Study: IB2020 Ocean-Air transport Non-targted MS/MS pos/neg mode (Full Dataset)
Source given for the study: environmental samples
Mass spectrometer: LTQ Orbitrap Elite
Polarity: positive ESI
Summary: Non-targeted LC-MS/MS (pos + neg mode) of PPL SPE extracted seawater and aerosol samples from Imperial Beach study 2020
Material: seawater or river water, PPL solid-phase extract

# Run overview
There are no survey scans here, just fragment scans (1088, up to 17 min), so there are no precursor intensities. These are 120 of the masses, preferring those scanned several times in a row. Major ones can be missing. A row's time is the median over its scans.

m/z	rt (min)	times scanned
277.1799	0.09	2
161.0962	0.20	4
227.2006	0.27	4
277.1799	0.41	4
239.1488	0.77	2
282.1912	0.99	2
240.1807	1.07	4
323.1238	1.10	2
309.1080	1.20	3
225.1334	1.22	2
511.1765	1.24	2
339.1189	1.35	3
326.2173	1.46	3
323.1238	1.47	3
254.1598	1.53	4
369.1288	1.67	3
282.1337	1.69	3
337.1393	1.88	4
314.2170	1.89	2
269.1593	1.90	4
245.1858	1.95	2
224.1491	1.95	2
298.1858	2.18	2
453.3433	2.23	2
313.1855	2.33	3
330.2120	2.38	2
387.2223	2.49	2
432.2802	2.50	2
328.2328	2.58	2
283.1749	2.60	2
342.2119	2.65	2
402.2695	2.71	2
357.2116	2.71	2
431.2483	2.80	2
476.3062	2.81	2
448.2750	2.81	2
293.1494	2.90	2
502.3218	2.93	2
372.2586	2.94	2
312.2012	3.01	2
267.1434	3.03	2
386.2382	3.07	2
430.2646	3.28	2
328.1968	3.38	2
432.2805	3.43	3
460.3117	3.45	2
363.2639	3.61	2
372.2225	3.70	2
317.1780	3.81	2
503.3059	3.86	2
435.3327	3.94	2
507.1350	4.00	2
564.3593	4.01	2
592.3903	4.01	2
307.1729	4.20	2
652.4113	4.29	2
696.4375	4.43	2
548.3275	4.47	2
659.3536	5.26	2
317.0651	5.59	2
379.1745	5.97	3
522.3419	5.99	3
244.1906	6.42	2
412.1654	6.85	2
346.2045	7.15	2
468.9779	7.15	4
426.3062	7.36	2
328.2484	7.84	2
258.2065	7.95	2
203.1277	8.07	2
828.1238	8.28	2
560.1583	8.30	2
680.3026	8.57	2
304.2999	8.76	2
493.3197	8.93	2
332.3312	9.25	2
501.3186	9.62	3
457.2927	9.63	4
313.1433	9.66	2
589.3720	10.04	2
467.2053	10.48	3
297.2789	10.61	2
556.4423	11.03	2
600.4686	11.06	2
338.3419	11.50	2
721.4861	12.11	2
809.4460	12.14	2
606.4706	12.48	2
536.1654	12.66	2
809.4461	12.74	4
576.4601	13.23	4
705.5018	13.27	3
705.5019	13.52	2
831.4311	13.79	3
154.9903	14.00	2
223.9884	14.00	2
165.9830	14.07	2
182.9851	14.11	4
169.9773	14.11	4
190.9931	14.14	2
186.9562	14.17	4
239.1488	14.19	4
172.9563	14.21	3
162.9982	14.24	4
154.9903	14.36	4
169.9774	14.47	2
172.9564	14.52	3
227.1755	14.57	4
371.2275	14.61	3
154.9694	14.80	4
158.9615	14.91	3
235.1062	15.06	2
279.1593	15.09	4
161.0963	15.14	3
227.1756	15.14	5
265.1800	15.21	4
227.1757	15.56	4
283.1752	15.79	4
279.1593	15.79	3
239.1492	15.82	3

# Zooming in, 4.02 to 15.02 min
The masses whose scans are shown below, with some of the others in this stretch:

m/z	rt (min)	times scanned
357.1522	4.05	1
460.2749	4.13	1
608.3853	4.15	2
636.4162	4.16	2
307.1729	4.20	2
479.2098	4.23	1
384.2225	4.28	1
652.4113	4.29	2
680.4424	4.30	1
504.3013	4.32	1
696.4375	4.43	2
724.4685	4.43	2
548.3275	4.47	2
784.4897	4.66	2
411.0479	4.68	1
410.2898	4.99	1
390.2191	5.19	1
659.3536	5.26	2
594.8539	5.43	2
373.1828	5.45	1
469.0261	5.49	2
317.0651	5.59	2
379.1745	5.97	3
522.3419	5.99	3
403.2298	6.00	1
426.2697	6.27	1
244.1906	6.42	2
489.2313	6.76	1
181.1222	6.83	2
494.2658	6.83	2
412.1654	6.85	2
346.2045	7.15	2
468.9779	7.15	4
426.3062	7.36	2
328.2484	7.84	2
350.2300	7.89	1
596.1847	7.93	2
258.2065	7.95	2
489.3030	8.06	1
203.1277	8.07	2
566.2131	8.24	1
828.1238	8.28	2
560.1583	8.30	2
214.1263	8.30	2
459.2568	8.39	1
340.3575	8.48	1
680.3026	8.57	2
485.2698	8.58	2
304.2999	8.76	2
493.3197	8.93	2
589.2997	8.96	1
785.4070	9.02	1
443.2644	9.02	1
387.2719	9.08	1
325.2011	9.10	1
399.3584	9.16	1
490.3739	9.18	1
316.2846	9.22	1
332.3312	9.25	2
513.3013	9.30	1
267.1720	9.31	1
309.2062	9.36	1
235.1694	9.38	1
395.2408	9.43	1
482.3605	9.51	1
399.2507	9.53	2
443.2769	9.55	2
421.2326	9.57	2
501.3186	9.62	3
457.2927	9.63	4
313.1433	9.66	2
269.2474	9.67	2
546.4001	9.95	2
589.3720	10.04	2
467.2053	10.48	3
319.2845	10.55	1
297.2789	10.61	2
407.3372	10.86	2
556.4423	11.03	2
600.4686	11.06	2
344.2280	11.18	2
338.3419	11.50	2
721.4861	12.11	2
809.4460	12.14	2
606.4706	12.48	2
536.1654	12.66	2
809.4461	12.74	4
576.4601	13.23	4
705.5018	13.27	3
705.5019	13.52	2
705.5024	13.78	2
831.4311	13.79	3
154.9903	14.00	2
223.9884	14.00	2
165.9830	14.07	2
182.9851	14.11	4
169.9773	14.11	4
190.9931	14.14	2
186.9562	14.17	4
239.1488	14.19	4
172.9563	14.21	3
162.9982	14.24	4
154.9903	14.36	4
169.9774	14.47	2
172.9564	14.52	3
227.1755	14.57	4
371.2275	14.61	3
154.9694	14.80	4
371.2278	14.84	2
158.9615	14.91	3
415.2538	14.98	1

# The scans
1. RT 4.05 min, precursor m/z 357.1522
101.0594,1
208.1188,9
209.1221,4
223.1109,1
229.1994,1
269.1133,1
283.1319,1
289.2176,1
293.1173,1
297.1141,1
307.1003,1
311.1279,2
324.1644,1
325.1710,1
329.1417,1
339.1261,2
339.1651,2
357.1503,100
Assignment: Tentative composition C15H26NaO8+. Another ion of the same compound would help confirm this.

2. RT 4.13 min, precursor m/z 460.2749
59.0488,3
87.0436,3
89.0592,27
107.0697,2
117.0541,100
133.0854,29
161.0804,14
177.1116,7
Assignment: Assigned product ions: 133.0854 C6H13O3+, 117.0541 C5H9O3+. [M+NH4]+ of C19H38O11, probably COC(=O)COCCOCCOCCOCCOCCOCCOCCOCCO.
Structure candidates for C19H38O11 [M+NH4]+, most likely first:
0.74 COC(=O)COCCOCCOCCOCCOCCOCCOCCOCCO
0.05 O=C(O)CCOCCOCCOCCOCCOCCOCCOCCOCCO
0.21 not listed

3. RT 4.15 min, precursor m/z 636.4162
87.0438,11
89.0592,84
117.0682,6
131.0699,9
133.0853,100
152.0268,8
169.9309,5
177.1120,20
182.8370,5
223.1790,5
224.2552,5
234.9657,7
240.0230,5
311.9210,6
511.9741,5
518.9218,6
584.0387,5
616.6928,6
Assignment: Tentative composition C28H62NO14+. This spectrum alone may not be enough to confirm it.

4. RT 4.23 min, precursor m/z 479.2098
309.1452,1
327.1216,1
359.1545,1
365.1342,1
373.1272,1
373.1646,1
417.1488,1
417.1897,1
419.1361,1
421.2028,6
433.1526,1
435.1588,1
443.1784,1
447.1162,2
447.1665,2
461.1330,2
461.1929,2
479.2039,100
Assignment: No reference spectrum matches. No confident formula.

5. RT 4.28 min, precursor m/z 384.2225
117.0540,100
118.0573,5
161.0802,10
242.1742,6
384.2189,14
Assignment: Assigned ions: 242.1742 C13H24NO3+, 161.0802 C7H13O4+, 117.0540 C5H9O3+. Tentatively CCOC(=O)CCOCCOCCOCCOCCOCC(=O)OC (C16H30O9, [M+NH4]+). Likely class: Carboxylic acids and derivatives.
Structure candidates for C16H30O9 [M+NH4]+, most likely first:
0.66 CCOC(=O)CCOCCOCCOCCOCCOCC(=O)OC
0.34 not listed

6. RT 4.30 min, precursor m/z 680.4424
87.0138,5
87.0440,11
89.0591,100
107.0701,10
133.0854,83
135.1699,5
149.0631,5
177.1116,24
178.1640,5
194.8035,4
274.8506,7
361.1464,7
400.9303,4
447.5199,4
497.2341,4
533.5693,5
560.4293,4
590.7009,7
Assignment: [M+NH4]+ of C30H62O15; a weak lead is OCCOCCOCCOCCOCCOCCOCCCCOCCOCCOCCOCCOCCOCCOCCO or something close to it. Likely class: Organooxygen compounds.

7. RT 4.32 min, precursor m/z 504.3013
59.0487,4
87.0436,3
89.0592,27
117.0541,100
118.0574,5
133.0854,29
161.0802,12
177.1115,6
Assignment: [M+NH4]+ of C21H42O12, probably COC(=O)COCCOCCOCCOCCOCCOCCOCCOCCOCCO. Likely class: Carboxylic acids and derivatives.
Structure candidates for C21H42O12 [M+NH4]+, most likely first:
0.79 COC(=O)COCCOCCOCCOCCOCCOCCOCCOCCOCCO
0.21 not listed

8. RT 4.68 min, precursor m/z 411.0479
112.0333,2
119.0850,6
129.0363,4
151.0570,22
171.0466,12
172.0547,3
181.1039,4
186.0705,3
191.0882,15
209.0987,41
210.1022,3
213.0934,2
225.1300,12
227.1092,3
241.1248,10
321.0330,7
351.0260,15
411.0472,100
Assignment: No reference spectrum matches. No confident formula. Precursor loses C2H4O2 to 351.0260. By mass alone: 119.0850 C9H11+.

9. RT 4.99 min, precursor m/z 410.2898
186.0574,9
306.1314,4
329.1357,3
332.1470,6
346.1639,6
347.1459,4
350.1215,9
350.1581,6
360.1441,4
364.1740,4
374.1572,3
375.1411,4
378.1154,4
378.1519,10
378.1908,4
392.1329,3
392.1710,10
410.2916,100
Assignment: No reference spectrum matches. No confident formula.

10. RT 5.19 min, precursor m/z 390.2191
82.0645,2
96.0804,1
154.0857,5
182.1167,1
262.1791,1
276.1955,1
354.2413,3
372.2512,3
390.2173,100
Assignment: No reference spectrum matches. No confident formula. Precursor loses HCl to 354.2413. By mass alone: 154.0857 C8H12NO2+, 96.0804 C6H10N+, 82.0645 C5H8N+.

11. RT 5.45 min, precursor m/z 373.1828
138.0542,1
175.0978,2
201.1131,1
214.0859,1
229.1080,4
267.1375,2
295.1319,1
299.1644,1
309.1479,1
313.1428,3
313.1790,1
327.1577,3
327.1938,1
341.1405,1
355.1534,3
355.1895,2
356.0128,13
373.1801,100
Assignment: Likely metal adduct ion.

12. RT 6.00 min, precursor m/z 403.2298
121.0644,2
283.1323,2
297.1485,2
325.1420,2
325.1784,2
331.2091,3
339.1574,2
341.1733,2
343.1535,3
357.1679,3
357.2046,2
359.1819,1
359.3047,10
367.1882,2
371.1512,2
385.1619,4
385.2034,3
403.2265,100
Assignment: Ion formula C18H36NaO8+; adduct and structure open. This scan alone may not settle the call.

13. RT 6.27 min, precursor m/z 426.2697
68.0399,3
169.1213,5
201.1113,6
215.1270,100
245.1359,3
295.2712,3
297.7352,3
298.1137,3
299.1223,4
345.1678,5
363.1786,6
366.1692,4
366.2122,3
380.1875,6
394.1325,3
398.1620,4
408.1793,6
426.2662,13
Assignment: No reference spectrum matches. Ranked ion formulas (unconfirmed): C19H40NO9+ 0.11. By mass alone: 169.1213 C10H17O2+.

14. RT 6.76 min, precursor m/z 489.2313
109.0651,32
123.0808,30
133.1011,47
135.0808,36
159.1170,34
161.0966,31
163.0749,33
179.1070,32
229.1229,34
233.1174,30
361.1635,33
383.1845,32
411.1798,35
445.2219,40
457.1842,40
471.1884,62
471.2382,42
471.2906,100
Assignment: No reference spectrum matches. No confident formula. By mass alone: 133.1011 C10H13+.

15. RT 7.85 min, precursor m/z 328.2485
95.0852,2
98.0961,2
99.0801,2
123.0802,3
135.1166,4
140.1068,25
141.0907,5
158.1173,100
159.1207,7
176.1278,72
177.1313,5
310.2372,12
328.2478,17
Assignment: Fragments: 310.2372 C18H32NO3+, 176.1278 C8H18NO3+, 158.1173 C8H16NO2+, 140.1068 C8H14NO+, 135.1166 C10H15+, 123.0802 C8H11O+. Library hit: CC(C)CC1NC(=O)CCCCCCCC(C)OC(=O)CC1O; C18H33NO4; [M+H]+.

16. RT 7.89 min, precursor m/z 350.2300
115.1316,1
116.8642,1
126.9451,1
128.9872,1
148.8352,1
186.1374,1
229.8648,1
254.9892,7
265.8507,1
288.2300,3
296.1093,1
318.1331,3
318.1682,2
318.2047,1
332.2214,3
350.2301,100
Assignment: Appears at about the same time as scan 15, and together they fit one molecule, C18H33NO4, as [M+H]+ there and [M+Na]+ here. The ion is then C18H33NNaO4+.

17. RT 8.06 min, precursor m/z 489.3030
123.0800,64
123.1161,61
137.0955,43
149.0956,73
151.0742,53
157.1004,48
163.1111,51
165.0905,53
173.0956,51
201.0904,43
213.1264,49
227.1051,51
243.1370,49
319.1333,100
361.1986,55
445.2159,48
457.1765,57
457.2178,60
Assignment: C23H46NaO9+; most likely C23H46O9 as [M+Na]+. No structure assigned. Another ion of the same compound would help confirm this.

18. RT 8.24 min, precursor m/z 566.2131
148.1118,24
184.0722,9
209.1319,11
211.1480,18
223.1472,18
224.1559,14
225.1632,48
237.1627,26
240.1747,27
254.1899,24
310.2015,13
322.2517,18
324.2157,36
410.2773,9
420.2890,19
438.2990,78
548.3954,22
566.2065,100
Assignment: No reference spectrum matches. No confident formula. By mass alone: 148.1118 C10H14N+.

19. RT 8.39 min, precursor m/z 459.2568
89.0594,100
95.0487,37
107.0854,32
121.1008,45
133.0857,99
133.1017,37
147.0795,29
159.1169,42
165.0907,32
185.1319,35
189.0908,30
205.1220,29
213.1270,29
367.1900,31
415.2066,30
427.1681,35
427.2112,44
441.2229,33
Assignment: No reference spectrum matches. No confident formula. By mass alone: 165.0907 C10H13O2+, 133.0857 C6H13O3+, 121.1008 C9H13+, 95.0487 C6H7O+, 89.0594 C4H9O2+. Possible markers: 133.0857 (polyethylene glycol unit), 89.0594 (polyethylene glycol unit).

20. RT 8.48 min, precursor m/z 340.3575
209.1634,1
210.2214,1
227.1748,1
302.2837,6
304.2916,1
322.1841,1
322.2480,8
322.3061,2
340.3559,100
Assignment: Tentative composition C22H46NO+. This scan alone may not settle the call.

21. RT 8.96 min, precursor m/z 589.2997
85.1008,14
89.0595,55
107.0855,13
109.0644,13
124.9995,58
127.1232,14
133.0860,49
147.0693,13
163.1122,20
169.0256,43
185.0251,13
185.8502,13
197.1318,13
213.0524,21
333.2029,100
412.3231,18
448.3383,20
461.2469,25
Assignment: Tentative composition C30H46NaO10+. This scan alone may not settle the call.

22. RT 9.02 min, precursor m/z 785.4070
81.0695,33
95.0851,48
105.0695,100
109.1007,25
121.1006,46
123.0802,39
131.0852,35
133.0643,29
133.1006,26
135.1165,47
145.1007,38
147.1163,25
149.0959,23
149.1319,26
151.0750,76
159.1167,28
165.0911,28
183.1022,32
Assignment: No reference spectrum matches. No confident formula. By mass alone: 151.0750 C9H11O2+, 135.1165 C10H15+, 121.1006 C9H13+, 105.0695 C8H9+, 95.0851 C7H11+.

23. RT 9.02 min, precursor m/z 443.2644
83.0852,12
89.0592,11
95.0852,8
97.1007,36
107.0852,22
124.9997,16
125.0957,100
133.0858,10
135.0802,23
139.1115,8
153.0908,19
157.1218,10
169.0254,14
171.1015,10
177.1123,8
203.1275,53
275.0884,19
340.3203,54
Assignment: Peaks explained: 203.1275 C10H19O4+, 135.0802 C9H11O+, 125.0957 C8H13O+, 97.1007 C7H13+. C23H39O8+; most likely C23H38O8 as [M+H]+. No structure assigned.

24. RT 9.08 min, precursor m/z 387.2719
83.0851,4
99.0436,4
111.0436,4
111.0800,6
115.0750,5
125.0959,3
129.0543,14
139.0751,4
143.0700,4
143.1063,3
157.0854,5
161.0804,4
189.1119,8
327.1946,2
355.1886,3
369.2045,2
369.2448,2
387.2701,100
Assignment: Tentative composition C19H40NaO6+. Another ion of the same compound would help confirm this.

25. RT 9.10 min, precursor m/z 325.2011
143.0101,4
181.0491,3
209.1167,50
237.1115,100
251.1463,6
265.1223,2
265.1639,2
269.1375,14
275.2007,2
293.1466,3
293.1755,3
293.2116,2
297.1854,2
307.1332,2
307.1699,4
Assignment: Tentative composition C18H29O5+. This scan alone may not settle the call.
Structure candidates for C18H28O5 [M+H]+, most likely first:
0.09 CC(=O)OCC12C(OC(C)=O)CCC(C)(C)C1CCCC21CO1
0.05 Hymeglusin, CC(=CC(=O)O)C=C(C)CC(C)CCCCC1OC(=O)C1CO
0.86 not listed

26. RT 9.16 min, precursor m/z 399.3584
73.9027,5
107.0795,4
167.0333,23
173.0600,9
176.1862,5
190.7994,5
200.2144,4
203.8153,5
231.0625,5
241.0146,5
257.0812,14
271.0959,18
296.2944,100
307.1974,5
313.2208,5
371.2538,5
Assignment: C23H47N2O3+; most likely C23H46N2O3 as [M+H]+. No structure assigned. Likely class: Carboxylic acids and derivatives. This scan alone may not settle the call.
Structure candidates for C23H46N2O3 [M+H]+, most likely first:
0.32 pendecamaine, CCCCCCCCCCCCCCCC(=O)NCCC[N+](C)(C)CC(=O)[O-]
0.68 not listed

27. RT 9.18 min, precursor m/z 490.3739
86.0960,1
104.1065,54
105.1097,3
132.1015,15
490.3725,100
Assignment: Assigned ions: 132.1015 C6H14NO2+, 104.1065 C5H14NO+. [M+H]+ of C26H51NO7; probably LDGCC 16:0, CCCCCCCCCCCCCCCC(=O)OCC(O)COC(OCC[N+](C)(C)C)C(=O)[O-] or a near isomer.

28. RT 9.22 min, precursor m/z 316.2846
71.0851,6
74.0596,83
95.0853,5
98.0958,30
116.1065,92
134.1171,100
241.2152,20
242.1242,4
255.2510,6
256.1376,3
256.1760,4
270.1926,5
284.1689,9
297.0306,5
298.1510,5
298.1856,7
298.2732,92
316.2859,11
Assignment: Assigned ions: 298.2732 C18H36NO2+, 134.1171 C6H16NO2+. [M+H]+ of C18H37NO3; probably N,N-bis(2-hydroxypropyl)dodecanamide, CCCCCCCCCCCC(=O)N(CC(C)O)CC(C)O or a near isomer. Likely class: Fatty Acyls.

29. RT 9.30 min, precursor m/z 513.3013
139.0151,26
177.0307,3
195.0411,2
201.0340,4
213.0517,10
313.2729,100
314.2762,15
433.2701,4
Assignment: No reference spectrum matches. Ranked ion formulas (unconfirmed): C24H50O7PS+ 0.46; C29H46NaO4S+ 0.09.

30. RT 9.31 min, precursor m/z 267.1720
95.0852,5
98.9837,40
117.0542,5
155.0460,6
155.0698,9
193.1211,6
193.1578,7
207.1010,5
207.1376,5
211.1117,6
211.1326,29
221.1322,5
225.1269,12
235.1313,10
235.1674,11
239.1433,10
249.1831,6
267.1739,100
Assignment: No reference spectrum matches. No confident formula. By mass alone: 95.0852 C7H11+.

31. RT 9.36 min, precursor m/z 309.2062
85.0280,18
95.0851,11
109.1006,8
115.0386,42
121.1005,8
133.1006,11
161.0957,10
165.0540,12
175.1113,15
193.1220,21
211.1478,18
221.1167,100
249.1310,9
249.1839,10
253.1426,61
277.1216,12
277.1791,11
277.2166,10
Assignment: Fragments: 253.1426 C14H21O4+, 221.1167 C13H17O3+, 193.1220 C12H17O2+, 115.0386 C5H7O3+. C18H29O4+; most likely C18H28O4 as [M+H]+. No structure assigned.

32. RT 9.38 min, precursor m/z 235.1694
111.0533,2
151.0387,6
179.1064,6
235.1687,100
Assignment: C15H23O2+; most likely C15H22O2 as [M+H]+. No structure assigned.

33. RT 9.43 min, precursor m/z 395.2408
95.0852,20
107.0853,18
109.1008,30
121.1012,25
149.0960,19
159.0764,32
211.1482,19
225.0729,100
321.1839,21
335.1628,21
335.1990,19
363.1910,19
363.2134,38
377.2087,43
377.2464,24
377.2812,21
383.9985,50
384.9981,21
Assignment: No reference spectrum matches. No confident formula. Precursor loses CH4O to 363.2134. By mass alone: 149.0960 C10H13O+, 121.1012 C9H13+, 109.1008 C8H13+, 107.0853 C8H11+, 95.0852 C7H11+.

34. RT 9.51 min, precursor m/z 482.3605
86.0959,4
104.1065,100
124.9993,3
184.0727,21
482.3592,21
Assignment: Peaks explained: 184.0727 C5H15NO4P+, 104.1065 C5H14NO+. Probably LPC O-16:0, C24H52NO6P, as [M+H]+.

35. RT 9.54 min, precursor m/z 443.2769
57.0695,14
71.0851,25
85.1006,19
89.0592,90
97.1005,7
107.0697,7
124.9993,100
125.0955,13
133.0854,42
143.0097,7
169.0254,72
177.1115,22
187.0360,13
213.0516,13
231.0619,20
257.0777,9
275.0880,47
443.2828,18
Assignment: Peaks explained: 275.0880 C8H20O8P+, 169.0254 C4H10O5P+, 133.0854 C6H13O3+, 124.9993 C2H6O4P+, 89.0592 C4H9O2+, 71.0851 C5H11+. [M+H]+ of C20H43O8P; a weak lead is CCCCCCCCCCCCOCCOCCOCCOCCOP(=O)(O)O or something close to it. Likely class: Organic phosphoric acids and derivatives.

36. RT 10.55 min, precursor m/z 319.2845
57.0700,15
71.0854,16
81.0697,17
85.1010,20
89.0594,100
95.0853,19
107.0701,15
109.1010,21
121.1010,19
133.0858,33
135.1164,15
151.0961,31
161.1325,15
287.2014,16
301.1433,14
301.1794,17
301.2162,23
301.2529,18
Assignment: Assigned product ions: 151.0961 C6H15O4+, 121.1010 C9H13+, 109.1010 C8H13+, 85.1010 C6H13+. [M+H]+ of C18H38O4; a weak lead is Triethylene Glycol Monododecyl Ether, CCCCCCCCCCCCOCCOCCOCCO or something close to it.
Structure candidates for C18H38O4 [M+H]+, most likely first:
0.19 Triethylene Glycol Monododecyl Ether, CCCCCCCCCCCCOCCOCCOCCO
0.08 2-[2-[2-(5-methylundecoxy)ethoxy]ethoxy]ethanol, CCCCCCC(C)CCCCOCCOCCOCCO
0.03 2-[2-[2-(2-methylundecoxy)ethoxy]ethoxy]ethanol, CCCCCCCCCC(C)COCCOCCOCCO
0.70 not listed

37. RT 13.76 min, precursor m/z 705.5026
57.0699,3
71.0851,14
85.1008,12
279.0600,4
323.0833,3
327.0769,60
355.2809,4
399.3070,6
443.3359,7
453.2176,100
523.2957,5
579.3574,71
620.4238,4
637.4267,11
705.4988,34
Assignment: Assigned ions: 579.3574 C36H52O4P+, 453.2176 C27H34O4P+, 327.0769 C18H16O4P+. Tentative composition C45H70O4P+.
Structure candidates for C45H69O4P [M+H]+, most likely first:
0.09 tris(2-nonylphenyl) phosphate, CCCCCCCCCc1ccccc1OP(=O)(Oc1ccccc1CCCCCCCCC)Oc1ccccc1CCCCCCCCC
0.07 tris[2-(7-methyloctyl)phenyl] phosphate, CC(C)CCCCCCc1ccccc1OP(=O)(Oc1ccccc1CCCCCCC(C)C)Oc1ccccc1CCCCCCC(C)C
0.07 tris(4-nonylphenyl) phosphate, CCCCCCCCCc1ccc(OP(=O)(Oc2ccc(CCCCCCCCC)cc2)Oc2ccc(CCCCCCCCC)cc2)cc1
0.04 CCCCCCC(C)(C)c1ccc(OP(=O)(Oc2ccc(C(C)(C)CCCCCC)cc2)Oc2ccc(C(C)(C)CCCCCC)cc2)cc1 (in silico)
0.73 not listed

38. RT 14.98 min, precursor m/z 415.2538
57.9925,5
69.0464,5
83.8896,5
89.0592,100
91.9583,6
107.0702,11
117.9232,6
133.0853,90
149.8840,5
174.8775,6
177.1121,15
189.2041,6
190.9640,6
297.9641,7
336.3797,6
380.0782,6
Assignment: Tentative composition C18H39O10+. Another ion of the same compound would help confirm this.

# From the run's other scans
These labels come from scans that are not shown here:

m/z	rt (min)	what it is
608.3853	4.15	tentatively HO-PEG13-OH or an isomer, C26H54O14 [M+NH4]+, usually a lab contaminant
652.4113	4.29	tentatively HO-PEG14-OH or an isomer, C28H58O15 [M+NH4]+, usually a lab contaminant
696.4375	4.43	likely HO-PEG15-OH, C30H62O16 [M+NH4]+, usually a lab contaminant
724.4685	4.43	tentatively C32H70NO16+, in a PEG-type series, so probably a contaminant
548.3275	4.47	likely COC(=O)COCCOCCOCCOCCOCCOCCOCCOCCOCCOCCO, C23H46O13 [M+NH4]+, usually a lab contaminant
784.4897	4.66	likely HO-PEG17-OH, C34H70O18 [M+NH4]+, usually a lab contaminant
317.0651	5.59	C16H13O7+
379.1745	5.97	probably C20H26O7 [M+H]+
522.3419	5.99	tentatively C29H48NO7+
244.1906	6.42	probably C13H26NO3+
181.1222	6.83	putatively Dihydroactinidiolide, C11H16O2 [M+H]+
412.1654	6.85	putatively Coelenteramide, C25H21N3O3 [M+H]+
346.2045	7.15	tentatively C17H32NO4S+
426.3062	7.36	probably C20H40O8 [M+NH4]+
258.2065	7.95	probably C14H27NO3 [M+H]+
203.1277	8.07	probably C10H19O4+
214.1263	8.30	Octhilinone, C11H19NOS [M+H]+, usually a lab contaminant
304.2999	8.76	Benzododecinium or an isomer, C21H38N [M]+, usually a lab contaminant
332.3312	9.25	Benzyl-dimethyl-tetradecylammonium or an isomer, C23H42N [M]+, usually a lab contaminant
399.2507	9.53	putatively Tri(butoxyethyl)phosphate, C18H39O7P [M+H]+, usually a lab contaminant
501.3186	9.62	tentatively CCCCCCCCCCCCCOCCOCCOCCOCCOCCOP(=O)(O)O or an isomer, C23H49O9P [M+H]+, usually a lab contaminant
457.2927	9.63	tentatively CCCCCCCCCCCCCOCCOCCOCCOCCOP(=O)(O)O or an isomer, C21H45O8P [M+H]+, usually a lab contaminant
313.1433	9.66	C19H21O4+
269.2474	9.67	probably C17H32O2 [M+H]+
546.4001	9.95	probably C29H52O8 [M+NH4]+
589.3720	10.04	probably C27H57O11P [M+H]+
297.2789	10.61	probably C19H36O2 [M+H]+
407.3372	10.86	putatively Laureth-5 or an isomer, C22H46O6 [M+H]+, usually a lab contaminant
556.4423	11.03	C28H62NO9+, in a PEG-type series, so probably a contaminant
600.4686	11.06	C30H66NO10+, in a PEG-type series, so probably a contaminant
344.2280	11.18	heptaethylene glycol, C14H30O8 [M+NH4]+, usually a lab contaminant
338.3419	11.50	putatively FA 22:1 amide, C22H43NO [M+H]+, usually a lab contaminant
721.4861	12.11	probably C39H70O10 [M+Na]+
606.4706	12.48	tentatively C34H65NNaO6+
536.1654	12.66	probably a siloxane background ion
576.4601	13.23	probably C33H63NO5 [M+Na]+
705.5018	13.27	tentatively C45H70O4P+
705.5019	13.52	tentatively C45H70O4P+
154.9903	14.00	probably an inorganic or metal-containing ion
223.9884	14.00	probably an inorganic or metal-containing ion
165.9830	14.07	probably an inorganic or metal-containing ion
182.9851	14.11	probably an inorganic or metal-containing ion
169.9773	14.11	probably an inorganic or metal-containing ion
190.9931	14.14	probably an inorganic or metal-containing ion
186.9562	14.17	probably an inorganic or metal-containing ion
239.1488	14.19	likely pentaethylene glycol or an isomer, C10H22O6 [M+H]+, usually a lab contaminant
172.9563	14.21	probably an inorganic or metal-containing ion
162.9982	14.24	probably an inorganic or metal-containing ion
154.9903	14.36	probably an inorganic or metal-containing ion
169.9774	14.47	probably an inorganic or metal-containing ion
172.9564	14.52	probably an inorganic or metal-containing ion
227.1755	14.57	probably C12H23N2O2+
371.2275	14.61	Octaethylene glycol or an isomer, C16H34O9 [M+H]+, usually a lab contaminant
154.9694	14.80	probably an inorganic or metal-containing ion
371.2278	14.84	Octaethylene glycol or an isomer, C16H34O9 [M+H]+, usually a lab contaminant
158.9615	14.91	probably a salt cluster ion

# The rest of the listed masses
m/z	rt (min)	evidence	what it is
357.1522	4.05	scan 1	tentatively C15H26NaO8+
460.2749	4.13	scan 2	likely COC(=O)COCCOCCOCCOCCOCCOCCOCCOCCO, C19H38O11 [M+NH4]+, usually a lab contaminant
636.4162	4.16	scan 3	tentatively C28H62NO14+, in a PEG-type series, so probably a contaminant
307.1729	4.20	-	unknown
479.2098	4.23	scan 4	unknown
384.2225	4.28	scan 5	tentatively CCOC(=O)CCOCCOCCOCCOCCOCC(=O)OC, C16H30O9 [M+NH4]+, usually a lab contaminant
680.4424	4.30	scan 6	tentatively OCCOCCOCCOCCOCCOCCOCCCCOCCOCCOCCOCCOCCOCCOCCO or an isomer, C30H62O15 [M+NH4]+, usually a lab contaminant
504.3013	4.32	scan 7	likely COC(=O)COCCOCCOCCOCCOCCOCCOCCOCCOCCO, C21H42O12 [M+NH4]+, usually a lab contaminant
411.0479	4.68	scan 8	unknown
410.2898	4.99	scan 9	unknown
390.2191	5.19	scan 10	unknown
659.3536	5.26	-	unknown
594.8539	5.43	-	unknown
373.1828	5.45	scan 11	probably a metal adduct ion
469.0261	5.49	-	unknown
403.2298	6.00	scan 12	probably C18H36NaO8+
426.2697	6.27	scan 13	unknown
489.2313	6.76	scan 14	unknown
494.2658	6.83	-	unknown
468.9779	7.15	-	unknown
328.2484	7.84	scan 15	putatively CC(C)CC1NC(=O)CCCCCCCC(C)OC(=O)CC1O, C18H33NO4 [M+H]+
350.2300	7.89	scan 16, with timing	probably [M+Na]+ of the molecule that gives 328.2484 (putatively CC(C)CC1NC(=O)CCCCCCCC(C)OC(=O)CC1O)
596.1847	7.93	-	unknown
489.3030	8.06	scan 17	probably C23H46O9 [M+Na]+
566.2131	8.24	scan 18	unknown
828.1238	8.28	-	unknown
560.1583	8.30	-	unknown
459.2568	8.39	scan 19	unknown
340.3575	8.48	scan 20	tentatively C22H46NO+
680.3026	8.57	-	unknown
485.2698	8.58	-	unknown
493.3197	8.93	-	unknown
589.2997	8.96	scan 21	tentatively C30H46NaO10+
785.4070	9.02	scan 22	unknown
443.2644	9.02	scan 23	probably C23H38O8 [M+H]+
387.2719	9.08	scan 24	tentatively C19H40NaO6+
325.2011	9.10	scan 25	tentatively C18H29O5+
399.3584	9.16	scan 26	probably C23H46N2O3 [M+H]+
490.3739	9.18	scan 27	likely LDGCC 16:0 or an isomer, C26H51NO7 [M+H]+
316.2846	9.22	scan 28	likely N,N-bis(2-hydroxypropyl)dodecanamide or an isomer, C18H37NO3 [M+H]+, usually a lab contaminant
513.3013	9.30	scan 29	unknown
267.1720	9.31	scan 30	unknown
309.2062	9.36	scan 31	probably C18H28O4 [M+H]+
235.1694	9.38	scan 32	probably C15H22O2 [M+H]+
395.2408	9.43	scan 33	unknown
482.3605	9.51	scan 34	likely LPC O-16:0, C24H52NO6P [M+H]+
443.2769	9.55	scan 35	tentatively CCCCCCCCCCCCOCCOCCOCCOCCOP(=O)(O)O or an isomer, C20H43O8P [M+H]+, usually a lab contaminant
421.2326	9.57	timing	probably [M+Na]+ of the molecule that gives 399.2507 (putatively Tri(butoxyethyl)phosphate), usually a lab contaminant
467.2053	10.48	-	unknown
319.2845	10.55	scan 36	tentatively Triethylene Glycol Monododecyl Ether or an isomer, C18H38O4 [M+H]+, usually a lab contaminant
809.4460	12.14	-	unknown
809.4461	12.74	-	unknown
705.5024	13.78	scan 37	tentatively C45H70O4P+
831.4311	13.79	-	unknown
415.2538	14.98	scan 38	tentatively C18H39O10+

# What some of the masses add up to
- At 7.84 min, 2 masses probably come from one molecule, putatively CC(C)CC1NC(=O)CCCCCCCC(C)OC(=O)CC1O (C18H33NO4): 328.2484 [M+H]+ and 350.2300 [M+Na]+.
- At 9.53 min, 2 masses probably come from one molecule, putatively Tri(butoxyethyl)phosphate (C18H39O7P), usually a lab contaminant: 399.2507 [M+H]+ and 421.2326 [M+Na]+.